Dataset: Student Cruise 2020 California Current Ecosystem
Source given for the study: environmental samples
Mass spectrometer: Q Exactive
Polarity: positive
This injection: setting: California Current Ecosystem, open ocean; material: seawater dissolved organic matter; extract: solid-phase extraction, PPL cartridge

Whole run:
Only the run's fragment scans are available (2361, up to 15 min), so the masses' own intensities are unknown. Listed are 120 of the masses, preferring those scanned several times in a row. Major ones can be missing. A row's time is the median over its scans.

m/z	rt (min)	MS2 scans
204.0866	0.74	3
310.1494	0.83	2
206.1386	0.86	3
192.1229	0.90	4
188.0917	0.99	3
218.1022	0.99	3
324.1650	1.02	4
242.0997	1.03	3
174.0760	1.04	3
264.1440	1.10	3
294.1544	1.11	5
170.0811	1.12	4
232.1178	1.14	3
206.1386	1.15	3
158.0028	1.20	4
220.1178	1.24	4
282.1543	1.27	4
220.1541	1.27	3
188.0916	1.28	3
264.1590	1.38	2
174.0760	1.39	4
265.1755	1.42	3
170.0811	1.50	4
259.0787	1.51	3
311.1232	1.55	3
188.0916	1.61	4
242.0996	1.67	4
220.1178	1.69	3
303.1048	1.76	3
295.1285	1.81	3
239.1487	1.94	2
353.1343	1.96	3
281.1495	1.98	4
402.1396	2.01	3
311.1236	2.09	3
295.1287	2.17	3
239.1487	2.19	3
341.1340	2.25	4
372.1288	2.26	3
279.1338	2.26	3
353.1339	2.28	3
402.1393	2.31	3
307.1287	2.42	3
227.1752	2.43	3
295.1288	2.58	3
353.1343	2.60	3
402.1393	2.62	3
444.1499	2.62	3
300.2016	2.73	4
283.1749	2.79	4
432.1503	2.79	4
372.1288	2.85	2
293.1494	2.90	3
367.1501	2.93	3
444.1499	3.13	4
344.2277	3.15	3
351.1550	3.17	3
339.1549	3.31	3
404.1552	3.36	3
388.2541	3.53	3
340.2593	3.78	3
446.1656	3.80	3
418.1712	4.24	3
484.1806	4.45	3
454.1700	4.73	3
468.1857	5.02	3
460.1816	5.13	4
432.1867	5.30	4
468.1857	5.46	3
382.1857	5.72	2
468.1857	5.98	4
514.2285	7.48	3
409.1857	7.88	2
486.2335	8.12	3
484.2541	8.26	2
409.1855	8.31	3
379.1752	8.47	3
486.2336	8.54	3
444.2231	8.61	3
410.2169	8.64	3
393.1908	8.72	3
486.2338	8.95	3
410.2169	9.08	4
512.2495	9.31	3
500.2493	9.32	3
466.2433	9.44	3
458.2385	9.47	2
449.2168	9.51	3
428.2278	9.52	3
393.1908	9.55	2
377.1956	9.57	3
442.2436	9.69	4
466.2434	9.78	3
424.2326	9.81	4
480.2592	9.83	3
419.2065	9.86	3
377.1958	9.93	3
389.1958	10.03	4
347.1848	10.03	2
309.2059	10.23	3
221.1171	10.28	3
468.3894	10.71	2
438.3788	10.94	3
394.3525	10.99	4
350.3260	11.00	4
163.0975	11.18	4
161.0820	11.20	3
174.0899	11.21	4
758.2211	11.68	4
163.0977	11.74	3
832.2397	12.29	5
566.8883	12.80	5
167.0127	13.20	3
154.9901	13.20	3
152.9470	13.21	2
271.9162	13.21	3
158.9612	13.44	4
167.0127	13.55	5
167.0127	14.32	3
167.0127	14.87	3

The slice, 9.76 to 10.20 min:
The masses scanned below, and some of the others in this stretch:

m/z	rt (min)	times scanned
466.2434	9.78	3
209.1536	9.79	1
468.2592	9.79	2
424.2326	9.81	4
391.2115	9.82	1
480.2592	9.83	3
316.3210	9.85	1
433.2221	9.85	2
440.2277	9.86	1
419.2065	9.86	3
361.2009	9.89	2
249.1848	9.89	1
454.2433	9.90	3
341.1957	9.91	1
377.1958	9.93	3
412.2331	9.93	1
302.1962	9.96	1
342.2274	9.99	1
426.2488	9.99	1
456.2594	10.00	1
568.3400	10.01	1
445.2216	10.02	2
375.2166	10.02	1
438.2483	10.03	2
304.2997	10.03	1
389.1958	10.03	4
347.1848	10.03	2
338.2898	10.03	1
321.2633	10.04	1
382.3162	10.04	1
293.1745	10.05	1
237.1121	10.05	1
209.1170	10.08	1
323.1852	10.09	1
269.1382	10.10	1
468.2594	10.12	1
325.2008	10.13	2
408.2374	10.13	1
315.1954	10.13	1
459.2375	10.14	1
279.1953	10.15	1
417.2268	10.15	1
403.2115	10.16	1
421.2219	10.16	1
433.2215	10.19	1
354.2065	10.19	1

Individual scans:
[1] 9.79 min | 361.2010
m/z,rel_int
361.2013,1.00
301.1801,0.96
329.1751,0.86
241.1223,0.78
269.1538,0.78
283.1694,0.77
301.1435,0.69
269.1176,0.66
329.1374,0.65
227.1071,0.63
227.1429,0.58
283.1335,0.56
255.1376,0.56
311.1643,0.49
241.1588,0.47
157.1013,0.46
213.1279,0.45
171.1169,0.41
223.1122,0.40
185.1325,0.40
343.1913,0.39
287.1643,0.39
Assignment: Composition C21H29O5+; not identified further.
Fragment ions:
- 157.1013 C12H13+
- 171.1169 C13H15+ loss of C8H14O5
- 185.1325 C14H17+ loss of C7H12O5
- 213.1279 C15H17O+ loss of C6H12O4
- 227.1071 C15H15O2+ loss of C6H14O3
- 227.1429 C16H19O+ loss of C5H10O4
- 241.1223 C16H17O2+ loss of C5H12O3
- 241.1588 C17H21O+ loss of C4H8O4
- 269.1538 C18H21O2+ loss of C3H8O3
- 283.1335 C18H19O3+
- 283.1694 C19H23O2+ loss of C2H6O3
- 287.1643 C18H23O3+ loss of C3H6O2
- 301.1435 C18H21O4+ loss of C3H8O
- 301.1801 C19H25O3+ loss of C2H4O2
- 311.1643 C20H23O3+
- 329.1751 C20H25O4+ loss of CH4O
- 343.1913 C21H27O4+ loss of H2O
- 361.2013 C21H29O5+ precursor

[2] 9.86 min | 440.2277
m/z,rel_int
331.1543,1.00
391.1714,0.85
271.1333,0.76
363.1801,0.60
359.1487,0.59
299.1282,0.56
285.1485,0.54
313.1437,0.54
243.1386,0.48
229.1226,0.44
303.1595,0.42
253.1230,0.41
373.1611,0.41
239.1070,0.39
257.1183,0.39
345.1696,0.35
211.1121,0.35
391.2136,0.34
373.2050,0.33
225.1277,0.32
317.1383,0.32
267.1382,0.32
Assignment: C22H34NO8+; most likely C22H30O8 as [M+NH4]+. No structure assigned.
Fragment ions:
- 211.1121 C15H15O+
- 225.1277 C16H17O+
- 229.1226 C15H17O2+
- 239.1070 C16H15O2+
- 243.1386 C16H19O2+ loss of C6H15NO6
- 303.1595 C18H23O4+ loss of C4H11NO4
- 313.1437 C19H21O4+
- 331.1543 C19H23O5+
- 345.1696 C20H25O5+
- 363.1801 C20H27O6+ loss of C2H7NO2

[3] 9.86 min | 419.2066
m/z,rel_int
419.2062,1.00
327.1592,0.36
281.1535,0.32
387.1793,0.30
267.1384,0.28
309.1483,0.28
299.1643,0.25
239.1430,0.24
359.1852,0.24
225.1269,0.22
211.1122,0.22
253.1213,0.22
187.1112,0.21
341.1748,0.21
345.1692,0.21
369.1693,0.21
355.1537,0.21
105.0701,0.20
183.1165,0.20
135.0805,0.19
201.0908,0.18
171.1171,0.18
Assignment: Composition C23H31O7+; not identified further.
Fragment ions:
- 105.0701 C8H9+
- 135.0805 C9H11O+
- 171.1171 C13H15+
- 183.1165 C14H15+
- 201.0908 C13H13O2+
- 211.1122 C15H15O+
- 239.1430 C17H19O+ loss of C6H12O6
- 267.1384 C18H19O2+ loss of C5H12O5
- 281.1535 C19H21O2+ loss of C4H10O5
- 299.1643 C19H23O3+ loss of C4H8O4
- 327.1592 C20H23O4+ loss of C3H8O3
- 341.1748 C21H25O4+ loss of C2H6O3
- 359.1852 C21H27O5+ loss of C2H4O2
- 419.2062 C23H31O7+ precursor

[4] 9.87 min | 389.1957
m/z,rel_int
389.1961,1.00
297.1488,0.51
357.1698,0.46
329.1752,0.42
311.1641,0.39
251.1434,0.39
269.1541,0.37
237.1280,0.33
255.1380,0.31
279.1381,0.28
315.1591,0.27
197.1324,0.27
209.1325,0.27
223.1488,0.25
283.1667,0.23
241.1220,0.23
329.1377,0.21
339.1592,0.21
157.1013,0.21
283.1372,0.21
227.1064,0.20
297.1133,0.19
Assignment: Composition C22H29O6+; not identified further.
Fragment ions:
- 157.1013 C12H13+
- 197.1324 C15H17+ loss of C7H12O6
- 209.1325 C16H17+ loss of C6H12O6
- 223.1488 C17H19+ loss of C5H10O6
- 227.1064 C15H15O2+ loss of C7H14O4
- 237.1280 C17H17O+ loss of C5H12O5
- 241.1220 C16H17O2+ loss of C6H12O4
- 251.1434 C18H19O+ loss of C4H10O5
- 255.1380 C17H19O2+ loss of C5H10O4
- 269.1541 C18H21O2+ loss of C4H8O4
- 279.1381 C19H19O2+
- 297.1488 C19H21O3+ loss of C3H8O3
- 311.1641 C20H23O3+ loss of C2H6O3
- 315.1591 C19H23O4+ loss of C3H6O2
- 329.1752 C20H25O4+ loss of C2H4O2
- 339.1592 C21H23O4+
- 357.1698 C21H25O5+ loss of CH4O
- 389.1961 C22H29O6+ precursor

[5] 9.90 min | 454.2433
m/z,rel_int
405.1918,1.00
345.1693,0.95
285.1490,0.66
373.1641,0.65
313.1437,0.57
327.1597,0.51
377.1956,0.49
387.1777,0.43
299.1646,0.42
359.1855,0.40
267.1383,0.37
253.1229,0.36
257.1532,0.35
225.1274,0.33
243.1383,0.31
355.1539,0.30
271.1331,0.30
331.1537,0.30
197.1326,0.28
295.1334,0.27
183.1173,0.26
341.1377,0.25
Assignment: C23H36NO8+; most likely C23H32O8 as [M+NH4]+. No structure assigned.

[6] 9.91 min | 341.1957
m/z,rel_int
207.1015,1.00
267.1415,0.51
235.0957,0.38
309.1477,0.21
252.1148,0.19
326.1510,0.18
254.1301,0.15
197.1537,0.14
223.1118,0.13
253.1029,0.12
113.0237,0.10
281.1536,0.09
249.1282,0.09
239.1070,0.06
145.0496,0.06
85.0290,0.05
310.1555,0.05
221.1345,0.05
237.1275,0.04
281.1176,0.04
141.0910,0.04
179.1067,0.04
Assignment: Ion formula probably C18H29O6+. This scan alone may not settle the call.

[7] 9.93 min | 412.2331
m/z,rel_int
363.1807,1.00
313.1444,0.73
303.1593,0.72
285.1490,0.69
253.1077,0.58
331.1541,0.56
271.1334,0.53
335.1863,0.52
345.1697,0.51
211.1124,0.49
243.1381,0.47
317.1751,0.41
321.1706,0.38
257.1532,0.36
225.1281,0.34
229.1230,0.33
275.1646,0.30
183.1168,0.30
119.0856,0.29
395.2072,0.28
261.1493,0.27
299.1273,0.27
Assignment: C21H34NO7+; most likely C21H30O7 as [M+NH4]+. No structure assigned.
Fragment ions:
- 119.0856 C9H11+
- 183.1168 C14H15+
- 211.1124 C15H15O+
- 225.1281 C16H17O+
- 253.1077 C13H17O5+ loss of C8H17NO2
- 261.1493 C16H21O3+ loss of C5H13NO4
- 275.1646 C17H23O3+ loss of C4H11NO4
- 285.1490 C18H21O3+
- 303.1593 C18H23O4+
- 313.1444 C19H21O4+
- 317.1751 C19H25O4+
- 321.1706 C18H25O5+ loss of C3H9NO2
- 331.1541 C19H23O5+
- 335.1863 C19H27O5+ loss of C2H7NO2
- 345.1697 C20H25O5+
- 363.1807 C20H27O6+
- 395.2072 C21H31O7+ loss of NH3

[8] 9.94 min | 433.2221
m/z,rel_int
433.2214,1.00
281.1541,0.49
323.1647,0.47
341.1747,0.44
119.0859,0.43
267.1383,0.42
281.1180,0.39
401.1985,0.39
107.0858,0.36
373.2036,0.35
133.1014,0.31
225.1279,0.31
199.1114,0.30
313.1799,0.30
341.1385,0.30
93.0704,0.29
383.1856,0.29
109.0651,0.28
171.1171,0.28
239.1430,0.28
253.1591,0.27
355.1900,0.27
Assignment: Composition C24H33O7+; not identified further.
Fragment ions:
- 93.0704 C7H9+
- 107.0858 C8H11+
- 109.0651 C7H9O+
- 119.0859 C9H11+
- 133.1014 C10H13+
- 171.1171 C13H15+
- 199.1114 C14H15O+
- 225.1279 C16H17O+
- 239.1430 C17H19O+ loss of C7H14O6
- 253.1591 C18H21O+ loss of C6H12O6
- 267.1383 C18H19O2+ loss of C6H14O5
- 281.1541 C19H21O2+ loss of C5H12O5
- 313.1799 C20H25O3+ loss of C4H8O4
- 323.1647 C21H23O3+
- 341.1747 C21H25O4+ loss of C3H8O3
- 383.1856 C23H27O5+
- 433.2214 C24H33O7+ precursor

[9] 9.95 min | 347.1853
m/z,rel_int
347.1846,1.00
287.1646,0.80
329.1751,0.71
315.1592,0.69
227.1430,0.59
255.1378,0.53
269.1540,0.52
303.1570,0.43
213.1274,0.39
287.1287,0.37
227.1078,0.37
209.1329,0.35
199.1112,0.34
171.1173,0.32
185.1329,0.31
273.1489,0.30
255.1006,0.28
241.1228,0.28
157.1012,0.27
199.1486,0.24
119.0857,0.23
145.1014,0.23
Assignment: Composition C20H27O5+; not identified further.
Fragment ions:
- 119.0857 C9H11+
- 145.1014 C11H13+
- 157.1012 C12H13+ loss of C8H14O5
- 171.1173 C13H15+ loss of C7H12O5
- 185.1329 C14H17+ loss of C6H10O5
- 199.1486 C15H19+ loss of C5H8O5
- 209.1329 C16H17+ loss of C4H10O5
- 213.1274 C15H17O+ loss of C5H10O4
- 227.1078 C15H15O2+ loss of C5H12O3
- 227.1430 C16H19O+ loss of C4H8O4
- 241.1228 C16H17O2+ loss of C4H10O3
- 255.1378 C17H19O2+ loss of C3H8O3
- 269.1540 C18H21O2+ loss of C2H6O3
- 273.1489 C17H21O3+ loss of C3H6O2
- 287.1287 C17H19O4+ loss of C3H8O
- 287.1646 C18H23O3+ loss of C2H4O2
- 315.1592 C19H23O4+ loss of CH4O
- 329.1751 C20H25O4+ loss of H2O
- 347.1846 C20H27O5+ precursor

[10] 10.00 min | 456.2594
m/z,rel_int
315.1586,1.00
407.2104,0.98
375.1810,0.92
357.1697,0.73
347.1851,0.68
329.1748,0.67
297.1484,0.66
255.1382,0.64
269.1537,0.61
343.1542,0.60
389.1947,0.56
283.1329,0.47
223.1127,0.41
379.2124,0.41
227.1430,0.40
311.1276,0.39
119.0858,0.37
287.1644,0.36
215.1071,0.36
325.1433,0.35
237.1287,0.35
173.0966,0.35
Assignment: C23H38NO8+; most likely C23H34O8 as [M+NH4]+. No structure assigned.
Fragment ions:
- 119.0858 C9H11+
- 173.0966 C12H13O+
- 215.1071 C14H15O2+
- 223.1127 C16H15O+
- 227.1430 C16H19O+
- 237.1287 C17H17O+
- 325.1433 C20H21O4+
- 329.1748 C20H25O4+
- 343.1542 C20H23O5+
- 357.1697 C21H25O5+
- 375.1810 C21H27O6+
- 379.2124 C21H31O6+ loss of C2H7NO2

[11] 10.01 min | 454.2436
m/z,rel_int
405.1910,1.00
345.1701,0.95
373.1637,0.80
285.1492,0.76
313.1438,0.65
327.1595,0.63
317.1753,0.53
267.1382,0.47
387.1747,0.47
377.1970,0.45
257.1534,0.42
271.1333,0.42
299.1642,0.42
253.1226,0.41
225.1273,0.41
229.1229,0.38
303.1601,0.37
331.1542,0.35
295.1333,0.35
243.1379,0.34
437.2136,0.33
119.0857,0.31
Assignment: C23H36NO8+; most likely C23H32O8 as [M+NH4]+. No structure assigned.
Fragment ions:
- 119.0857 C9H11+
- 225.1273 C16H17O+
- 229.1229 C15H17O2+
- 243.1379 C16H19O2+
- 257.1534 C17H21O2+ loss of C6H15NO6
- 303.1601 C18H23O4+ loss of C5H13NO4
- 317.1753 C19H25O4+ loss of C4H11NO4
- 327.1595 C20H23O4+
- 345.1701 C20H25O5+
- 377.1970 C21H29O6+ loss of C2H7NO2
- 405.1910 C22H29O7+

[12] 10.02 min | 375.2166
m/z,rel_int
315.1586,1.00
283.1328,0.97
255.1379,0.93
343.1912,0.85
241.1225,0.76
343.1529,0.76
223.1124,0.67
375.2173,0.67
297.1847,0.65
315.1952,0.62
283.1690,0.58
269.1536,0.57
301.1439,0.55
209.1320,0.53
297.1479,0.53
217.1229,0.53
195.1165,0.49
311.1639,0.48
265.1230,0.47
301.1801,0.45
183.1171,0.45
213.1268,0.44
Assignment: Composition C22H31O5+; not identified further.
Fragment ions:
- 183.1171 C14H15+ loss of C8H16O5
- 195.1165 C15H15+ loss of C7H16O5
- 217.1229 C14H17O2+ loss of C8H14O3
- 241.1225 C16H17O2+ loss of C6H14O3
- 255.1379 C17H19O2+ loss of C5H12O3
- 269.1536 C18H21O2+ loss of C4H10O3
- 301.1439 C18H21O4+ loss of C4H10O
- 301.1801 C19H25O3+ loss of C3H6O2
- 343.1912 C21H27O4+ loss of CH4O
- 375.2173 C22H31O5+ precursor

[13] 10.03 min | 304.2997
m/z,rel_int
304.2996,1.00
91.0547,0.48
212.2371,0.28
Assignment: [M]+ of C21H38N: Benzododecinium, CCCCCCCCCCCC[N+](C)(C)Cc1ccccc1, or an isomer much like it. Likely class: Benzene and substituted derivatives.
Fragment ions:
- 91.0547 C7H7+
- 212.2371 C14H30N+ loss of C7H8
- 304.2996 C21H38N+ precursor

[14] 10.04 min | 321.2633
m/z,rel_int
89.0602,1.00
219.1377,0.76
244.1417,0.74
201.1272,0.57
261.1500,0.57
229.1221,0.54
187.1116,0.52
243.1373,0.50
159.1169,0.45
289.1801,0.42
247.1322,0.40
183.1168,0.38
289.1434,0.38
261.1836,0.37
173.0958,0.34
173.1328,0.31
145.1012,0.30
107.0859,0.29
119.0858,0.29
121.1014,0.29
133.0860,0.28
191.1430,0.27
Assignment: Composition C17H37O5+; not identified further. This scan alone may not settle the call. Much of the strong signal is not assigned to this ion.

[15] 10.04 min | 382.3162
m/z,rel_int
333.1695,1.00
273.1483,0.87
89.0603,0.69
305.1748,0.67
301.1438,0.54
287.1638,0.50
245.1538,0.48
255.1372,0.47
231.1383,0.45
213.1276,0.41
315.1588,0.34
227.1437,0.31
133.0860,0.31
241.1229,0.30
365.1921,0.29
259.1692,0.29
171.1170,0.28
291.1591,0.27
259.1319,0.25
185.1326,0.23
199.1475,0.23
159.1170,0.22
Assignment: Composition C19H44NO6+; not identified further. This scan alone may not settle the call. Much of the strong signal is not assigned to this ion.

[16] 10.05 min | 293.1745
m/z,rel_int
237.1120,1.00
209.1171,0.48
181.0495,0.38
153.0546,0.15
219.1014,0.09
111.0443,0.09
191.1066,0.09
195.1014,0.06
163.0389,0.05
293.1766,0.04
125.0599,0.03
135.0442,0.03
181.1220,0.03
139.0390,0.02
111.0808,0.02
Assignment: C17H25O4+; most likely C17H24O4 as [M+H]+. No structure assigned.
Fragment ions:
- 111.0443 C6H7O2+ loss of C11H18O2
- 153.0546 C8H9O3+ loss of C9H16O
- 163.0389 C9H7O3+ loss of C8H18O
- 181.0495 C9H9O4+ loss of C8H16
- 191.1066 C12H15O2+ loss of C5H10O2
- 195.1014 C11H15O3+ loss of C6H10O
- 209.1171 C12H17O3+ loss of C5H8O
- 219.1014 C13H15O3+ loss of C4H10O
- 237.1120 C13H17O4+ loss of C4H8
- 293.1766 C17H25O4+ precursor

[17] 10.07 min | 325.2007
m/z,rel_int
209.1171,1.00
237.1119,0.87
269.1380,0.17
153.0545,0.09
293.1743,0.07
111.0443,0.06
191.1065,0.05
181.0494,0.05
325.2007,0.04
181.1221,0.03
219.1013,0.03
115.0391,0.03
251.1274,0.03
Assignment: C18H29O5+; most likely C18H28O5 as [M+H]+. No structure assigned.
Fragment ions:
- 111.0443 C6H7O2+
- 153.0545 C8H9O3+ loss of C10H20O2
- 181.0494 C9H9O4+ loss of C9H20O
- 191.1065 C12H15O2+ loss of C6H14O3
- 209.1171 C12H17O3+ loss of C6H12O2
- 237.1119 C13H17O4+ loss of C5H12O
- 325.2007 C18H29O5+ precursor

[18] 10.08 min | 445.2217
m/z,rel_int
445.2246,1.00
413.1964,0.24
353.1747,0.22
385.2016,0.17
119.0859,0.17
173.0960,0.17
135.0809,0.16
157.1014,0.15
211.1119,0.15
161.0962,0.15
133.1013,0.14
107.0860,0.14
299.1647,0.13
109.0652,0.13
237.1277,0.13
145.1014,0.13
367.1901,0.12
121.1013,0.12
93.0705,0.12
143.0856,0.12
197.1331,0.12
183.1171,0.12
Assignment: Composition C25H33O7+; not identified further.
Fragment ions:
- 93.0705 C7H9+
- 107.0860 C8H11+
- 109.0652 C7H9O+
- 119.0859 C9H11+
- 121.1013 C9H13+
- 133.1013 C10H13+
- 135.0809 C9H11O+
- 143.0856 C11H11+
- 145.1014 C11H13+
- 157.1014 C12H13+
- 161.0962 C11H13O+
- 173.0960 C12H13O+
- 183.1171 C14H15+
- 197.1331 C15H17+
- 211.1119 C15H15O+
- 237.1277 C17H17O+
- 299.1647 C19H23O3+ loss of C6H10O4
- 353.1747 C22H25O4+ loss of C3H8O3
- 385.2016 C23H29O5+ loss of C2H4O2
- 413.1964 C24H29O6+ loss of CH4O
- 445.2246 C25H33O7+ precursor

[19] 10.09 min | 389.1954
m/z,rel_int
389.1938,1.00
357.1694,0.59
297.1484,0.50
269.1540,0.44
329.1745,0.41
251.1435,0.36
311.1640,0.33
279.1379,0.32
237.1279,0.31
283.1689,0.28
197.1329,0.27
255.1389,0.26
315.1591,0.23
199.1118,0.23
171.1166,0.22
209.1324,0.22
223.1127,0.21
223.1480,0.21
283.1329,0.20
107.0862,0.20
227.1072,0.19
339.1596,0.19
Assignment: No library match. No formula scored well. Losses from the precursor: CH4O to 357.1694, C2H4O2 to 329.1745, C6H12O6 to 209.1324. Low-mass fragments fit 107.0862 C8H11+.

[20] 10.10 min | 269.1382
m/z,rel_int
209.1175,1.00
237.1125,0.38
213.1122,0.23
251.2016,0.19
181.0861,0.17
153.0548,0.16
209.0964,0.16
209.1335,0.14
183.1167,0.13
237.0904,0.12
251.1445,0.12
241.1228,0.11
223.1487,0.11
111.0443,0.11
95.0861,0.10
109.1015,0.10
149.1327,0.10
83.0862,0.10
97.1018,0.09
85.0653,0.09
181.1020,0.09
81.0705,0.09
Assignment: C14H21O5+; most likely C14H20O5 as [M+H]+. No structure assigned.
Fragment ions:
- 81.0705 C6H9+ loss of C8H12O5
- 83.0862 C6H11+ loss of C8H10O5
- 85.0653 C5H9O+ loss of C9H12O4
- 95.0861 C7H11+ loss of C7H10O5
- 97.1018 C7H13+ loss of C7H8O5
- 109.1015 C8H13+ loss of C6H8O5
- 111.0443 C6H7O2+ loss of C8H14O3
- 149.1327 C11H17+ loss of C3H4O5
- 153.0548 C8H9O3+ loss of C6H12O2
- 181.0861 C10H13O3+ loss of C4H8O2
- 209.1175 C12H17O3+ loss of C2H4O2
- 213.1122 C11H17O4+ loss of C3H4O
- 237.1125 C13H17O4+ loss of CH4O

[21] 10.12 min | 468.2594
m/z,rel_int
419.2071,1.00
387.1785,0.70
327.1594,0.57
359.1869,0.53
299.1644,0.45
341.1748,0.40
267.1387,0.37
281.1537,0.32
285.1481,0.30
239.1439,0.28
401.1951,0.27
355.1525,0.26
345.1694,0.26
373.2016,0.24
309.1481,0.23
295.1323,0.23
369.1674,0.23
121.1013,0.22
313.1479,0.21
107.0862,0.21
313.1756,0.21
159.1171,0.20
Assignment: C24H38NO8+; most likely C24H34O8 as [M+NH4]+. No structure assigned.
Fragment ions:
- 107.0862 C8H11+
- 121.1013 C9H13+
- 159.1171 C12H15+
- 239.1439 C17H19O+
- 341.1748 C21H25O4+
- 359.1869 C21H27O5+
- 373.2016 C22H29O5+
- 419.2071 C23H31O7+

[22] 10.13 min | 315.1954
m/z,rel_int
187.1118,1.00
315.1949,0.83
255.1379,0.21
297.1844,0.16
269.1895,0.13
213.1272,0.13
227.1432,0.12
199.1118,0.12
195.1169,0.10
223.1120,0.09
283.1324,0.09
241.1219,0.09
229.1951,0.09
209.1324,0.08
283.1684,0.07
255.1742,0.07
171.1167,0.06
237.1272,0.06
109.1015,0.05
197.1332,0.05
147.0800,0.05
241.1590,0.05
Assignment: [M+H]+ of C20H26O3; best candidate, uncertain: CC(C)c1ccc2c(c1)C(=O)CC1C(C)(C(=O)O)CCCC21C. Likely class: Prenol lipids.
Possible structures for C20H26O3 [M+H]+ (probability):
- CC(C)c1ccc2c(c1)C(=O)CC1C(C)(C(=O)O)CCCC21C (51%)
- CC(C)c1ccc2c(c1)C(=O)CC1(C)C(C(=O)O)CCCC21C (8%)
- CC(C)c1ccc2c(c1)C(=O)CC1C(C)(C)CCCC21C(=O)O (7%)
- CC(C)c1ccc2c(c1)CC(=O)C1C(C)(C(=O)O)CCCC21C (6%)
- not listed (28%)
Fragment ions:
- 109.1015 C8H13+
- 147.0800 C10H11O+ loss of C10H16O2
- 171.1167 C13H15+ loss of C7H12O3
- 187.1118 C13H15O+ loss of C7H12O2
- 195.1169 C15H15+ loss of C5H12O3
- 197.1332 C15H17+ loss of C5H10O3
- 199.1118 C14H15O+ loss of C6H12O2
- 209.1324 C16H17+ loss of C4H10O3
- 213.1272 C15H17O+ loss of C5H10O2
- 227.1432 C16H19O+ loss of C4H8O2
- 229.1951 C17H25+ loss of C3H2O3
- 237.1272 C17H17O+
- 241.1590 C17H21O+ loss of C3H6O2
- 255.1379 C17H19O2+ loss of C3H8O
- 255.1742 C18H23O+ loss of C2H4O2
- 315.1949 C20H27O3+ precursor

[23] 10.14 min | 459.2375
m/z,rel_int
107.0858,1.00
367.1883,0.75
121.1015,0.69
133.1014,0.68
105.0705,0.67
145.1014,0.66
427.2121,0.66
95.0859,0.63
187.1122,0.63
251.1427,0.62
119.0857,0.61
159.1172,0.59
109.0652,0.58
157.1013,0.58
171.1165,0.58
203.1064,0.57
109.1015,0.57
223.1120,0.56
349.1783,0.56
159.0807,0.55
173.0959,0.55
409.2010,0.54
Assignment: Ion formula probably C26H35O7+.
Fragment ions:
- 95.0859 C7H11+
- 105.0705 C8H9+
- 107.0858 C8H11+
- 109.0652 C7H9O+
- 109.1015 C8H13+
- 119.0857 C9H11+
- 121.1015 C9H13+
- 133.1014 C10H13+
- 145.1014 C11H13+
- 157.1013 C12H13+
- 159.0807 C11H11O+
- 159.1172 C12H15+
- 171.1165 C13H15+
- 173.0959 C12H13O+
- 187.1122 C13H15O+
- 203.1064 C13H15O2+
- 223.1120 C16H15O+
- 409.2010 C25H29O5+
- 427.2121 C25H31O6+ loss of CH4O

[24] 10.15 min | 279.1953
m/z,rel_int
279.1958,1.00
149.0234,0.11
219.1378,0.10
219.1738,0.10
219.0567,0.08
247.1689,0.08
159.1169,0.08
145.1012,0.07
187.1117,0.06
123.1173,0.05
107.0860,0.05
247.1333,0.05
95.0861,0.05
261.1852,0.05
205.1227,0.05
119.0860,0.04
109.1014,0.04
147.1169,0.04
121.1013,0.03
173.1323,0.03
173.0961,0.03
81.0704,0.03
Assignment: C17H27O3+; most likely C17H26O3 as [M+H]+. No structure assigned.
Fragment ions:
- 81.0704 C6H9+ loss of C11H18O3
- 95.0861 C7H11+ loss of C10H16O3
- 107.0860 C8H11+ loss of C9H16O3
- 109.1014 C8H13+ loss of C9H14O3
- 119.0860 C9H11+ loss of C8H16O3
- 121.1013 C9H13+ loss of C8H14O3
- 123.1173 C9H15+ loss of C8H12O3
- 145.1012 C11H13+ loss of C6H14O3
- 147.1169 C11H15+ loss of C6H12O3
- 159.1169 C12H15+ loss of C5H12O3
- 173.1323 C13H17+ loss of C4H10O3
- 205.1227 C13H17O2+ loss of C4H10O
- 219.1378 C14H19O2+ loss of C3H8O
- 261.1852 C17H25O2+ loss of H2O
- 279.1958 C17H27O3+ precursor

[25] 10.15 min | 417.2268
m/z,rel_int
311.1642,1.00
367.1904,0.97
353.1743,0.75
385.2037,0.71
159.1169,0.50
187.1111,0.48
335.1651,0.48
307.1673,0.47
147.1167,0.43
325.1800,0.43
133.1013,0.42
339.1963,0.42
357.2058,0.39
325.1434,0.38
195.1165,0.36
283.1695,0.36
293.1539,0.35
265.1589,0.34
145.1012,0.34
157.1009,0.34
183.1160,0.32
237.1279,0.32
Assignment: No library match. No formula scored well. Low-mass fragments fit 159.1169 C12H15+, 147.1167 C11H15+, 145.1012 C11H13+, 133.1013 C10H13+.

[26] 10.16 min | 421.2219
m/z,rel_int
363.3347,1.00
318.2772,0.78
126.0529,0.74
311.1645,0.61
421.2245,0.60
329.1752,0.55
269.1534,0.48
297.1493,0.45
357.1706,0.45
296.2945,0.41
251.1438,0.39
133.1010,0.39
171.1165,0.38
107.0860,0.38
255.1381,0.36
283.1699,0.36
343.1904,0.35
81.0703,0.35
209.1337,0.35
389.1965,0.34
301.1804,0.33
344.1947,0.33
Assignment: Composition C23H33O7+; not identified further. This ion alone may not settle the call.
Fragment ions:
- 81.0703 C6H9+
- 107.0860 C8H11+
- 133.1010 C10H13+
- 171.1165 C13H15+
- 209.1337 C16H17+
- 255.1381 C17H19O2+ loss of C6H14O5
- 283.1699 C19H23O2+ loss of C4H10O5
- 301.1804 C19H25O3+ loss of C4H8O4
- 311.1645 C20H23O3+
- 329.1752 C20H25O4+ loss of C3H8O3
- 343.1904 C21H27O4+ loss of C2H6O3
- 357.1706 C21H25O5+
- 389.1965 C22H29O6+ loss of CH4O
- 421.2245 C23H33O7+ precursor

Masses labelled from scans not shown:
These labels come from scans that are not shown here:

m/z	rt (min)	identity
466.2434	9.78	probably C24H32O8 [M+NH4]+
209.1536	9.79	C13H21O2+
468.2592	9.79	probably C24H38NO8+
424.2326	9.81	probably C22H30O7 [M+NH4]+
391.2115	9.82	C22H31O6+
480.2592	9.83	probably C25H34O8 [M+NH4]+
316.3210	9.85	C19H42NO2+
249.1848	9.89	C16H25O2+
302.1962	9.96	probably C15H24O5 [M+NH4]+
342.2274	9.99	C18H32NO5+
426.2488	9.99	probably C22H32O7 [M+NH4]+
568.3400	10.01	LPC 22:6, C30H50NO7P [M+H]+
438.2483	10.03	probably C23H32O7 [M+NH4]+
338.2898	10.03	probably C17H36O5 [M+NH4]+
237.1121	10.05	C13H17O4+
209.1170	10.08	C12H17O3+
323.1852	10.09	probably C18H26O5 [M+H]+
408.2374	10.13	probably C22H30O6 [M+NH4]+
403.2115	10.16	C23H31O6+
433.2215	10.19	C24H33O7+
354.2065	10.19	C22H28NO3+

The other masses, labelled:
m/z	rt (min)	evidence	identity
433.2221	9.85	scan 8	C24H33O7+
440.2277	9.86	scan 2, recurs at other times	probably C22H30O8 [M+NH4]+ (perhaps background, or a peak's tail)
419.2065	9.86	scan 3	C23H31O7+
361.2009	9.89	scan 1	C21H29O5+
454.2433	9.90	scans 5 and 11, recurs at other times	probably C23H32O8 [M+NH4]+ (perhaps background, or a peak's tail)
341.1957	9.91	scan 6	tentatively C18H29O6+
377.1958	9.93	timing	probably [M+H-H2O]+ of the molecule that gives 412.2331 (C21H30O7)
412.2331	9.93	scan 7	probably C21H30O7 [M+NH4]+
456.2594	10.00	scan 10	probably C23H34O8 [M+NH4]+
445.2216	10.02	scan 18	C25H33O7+
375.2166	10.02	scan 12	C22H31O5+
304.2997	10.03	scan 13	Benzododecinium or an isomer, C21H38N [M]+, usually a lab contaminant
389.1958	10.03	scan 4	C22H29O6+
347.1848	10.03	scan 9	C20H27O5+
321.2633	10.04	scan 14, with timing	probably [M+H]+ of the molecule that gives 338.2898 (C17H36O5)
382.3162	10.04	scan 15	probably C19H44NO6+ (the spectrum may be mixed)
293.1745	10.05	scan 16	probably C17H24O4 [M+H]+
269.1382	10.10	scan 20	probably C14H20O5 [M+H]+
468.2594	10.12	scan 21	probably C24H34O8 [M+NH4]+
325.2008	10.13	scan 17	probably C18H28O5 [M+H]+
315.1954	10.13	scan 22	tentatively CC(C)c1ccc2c(c1)C(=O)CC1C(C)(C(=O)O)CCCC21C, C20H26O3 [M+H]+
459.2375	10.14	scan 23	tentatively C26H35O7+
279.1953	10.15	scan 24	probably C17H26O3 [M+H]+
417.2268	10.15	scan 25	unlabelled
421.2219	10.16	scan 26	probably C23H33O7+

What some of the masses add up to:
- At 9.93 min, 2 masses probably come from one molecule, C21H30O7: 412.2331 [M+NH4]+ and 377.1958 [M+H-H2O]+.
- At 10.03 min, 2 masses probably come from one molecule, C17H36O5: 338.2898 [M+NH4]+ and 321.2633 [M+H]+.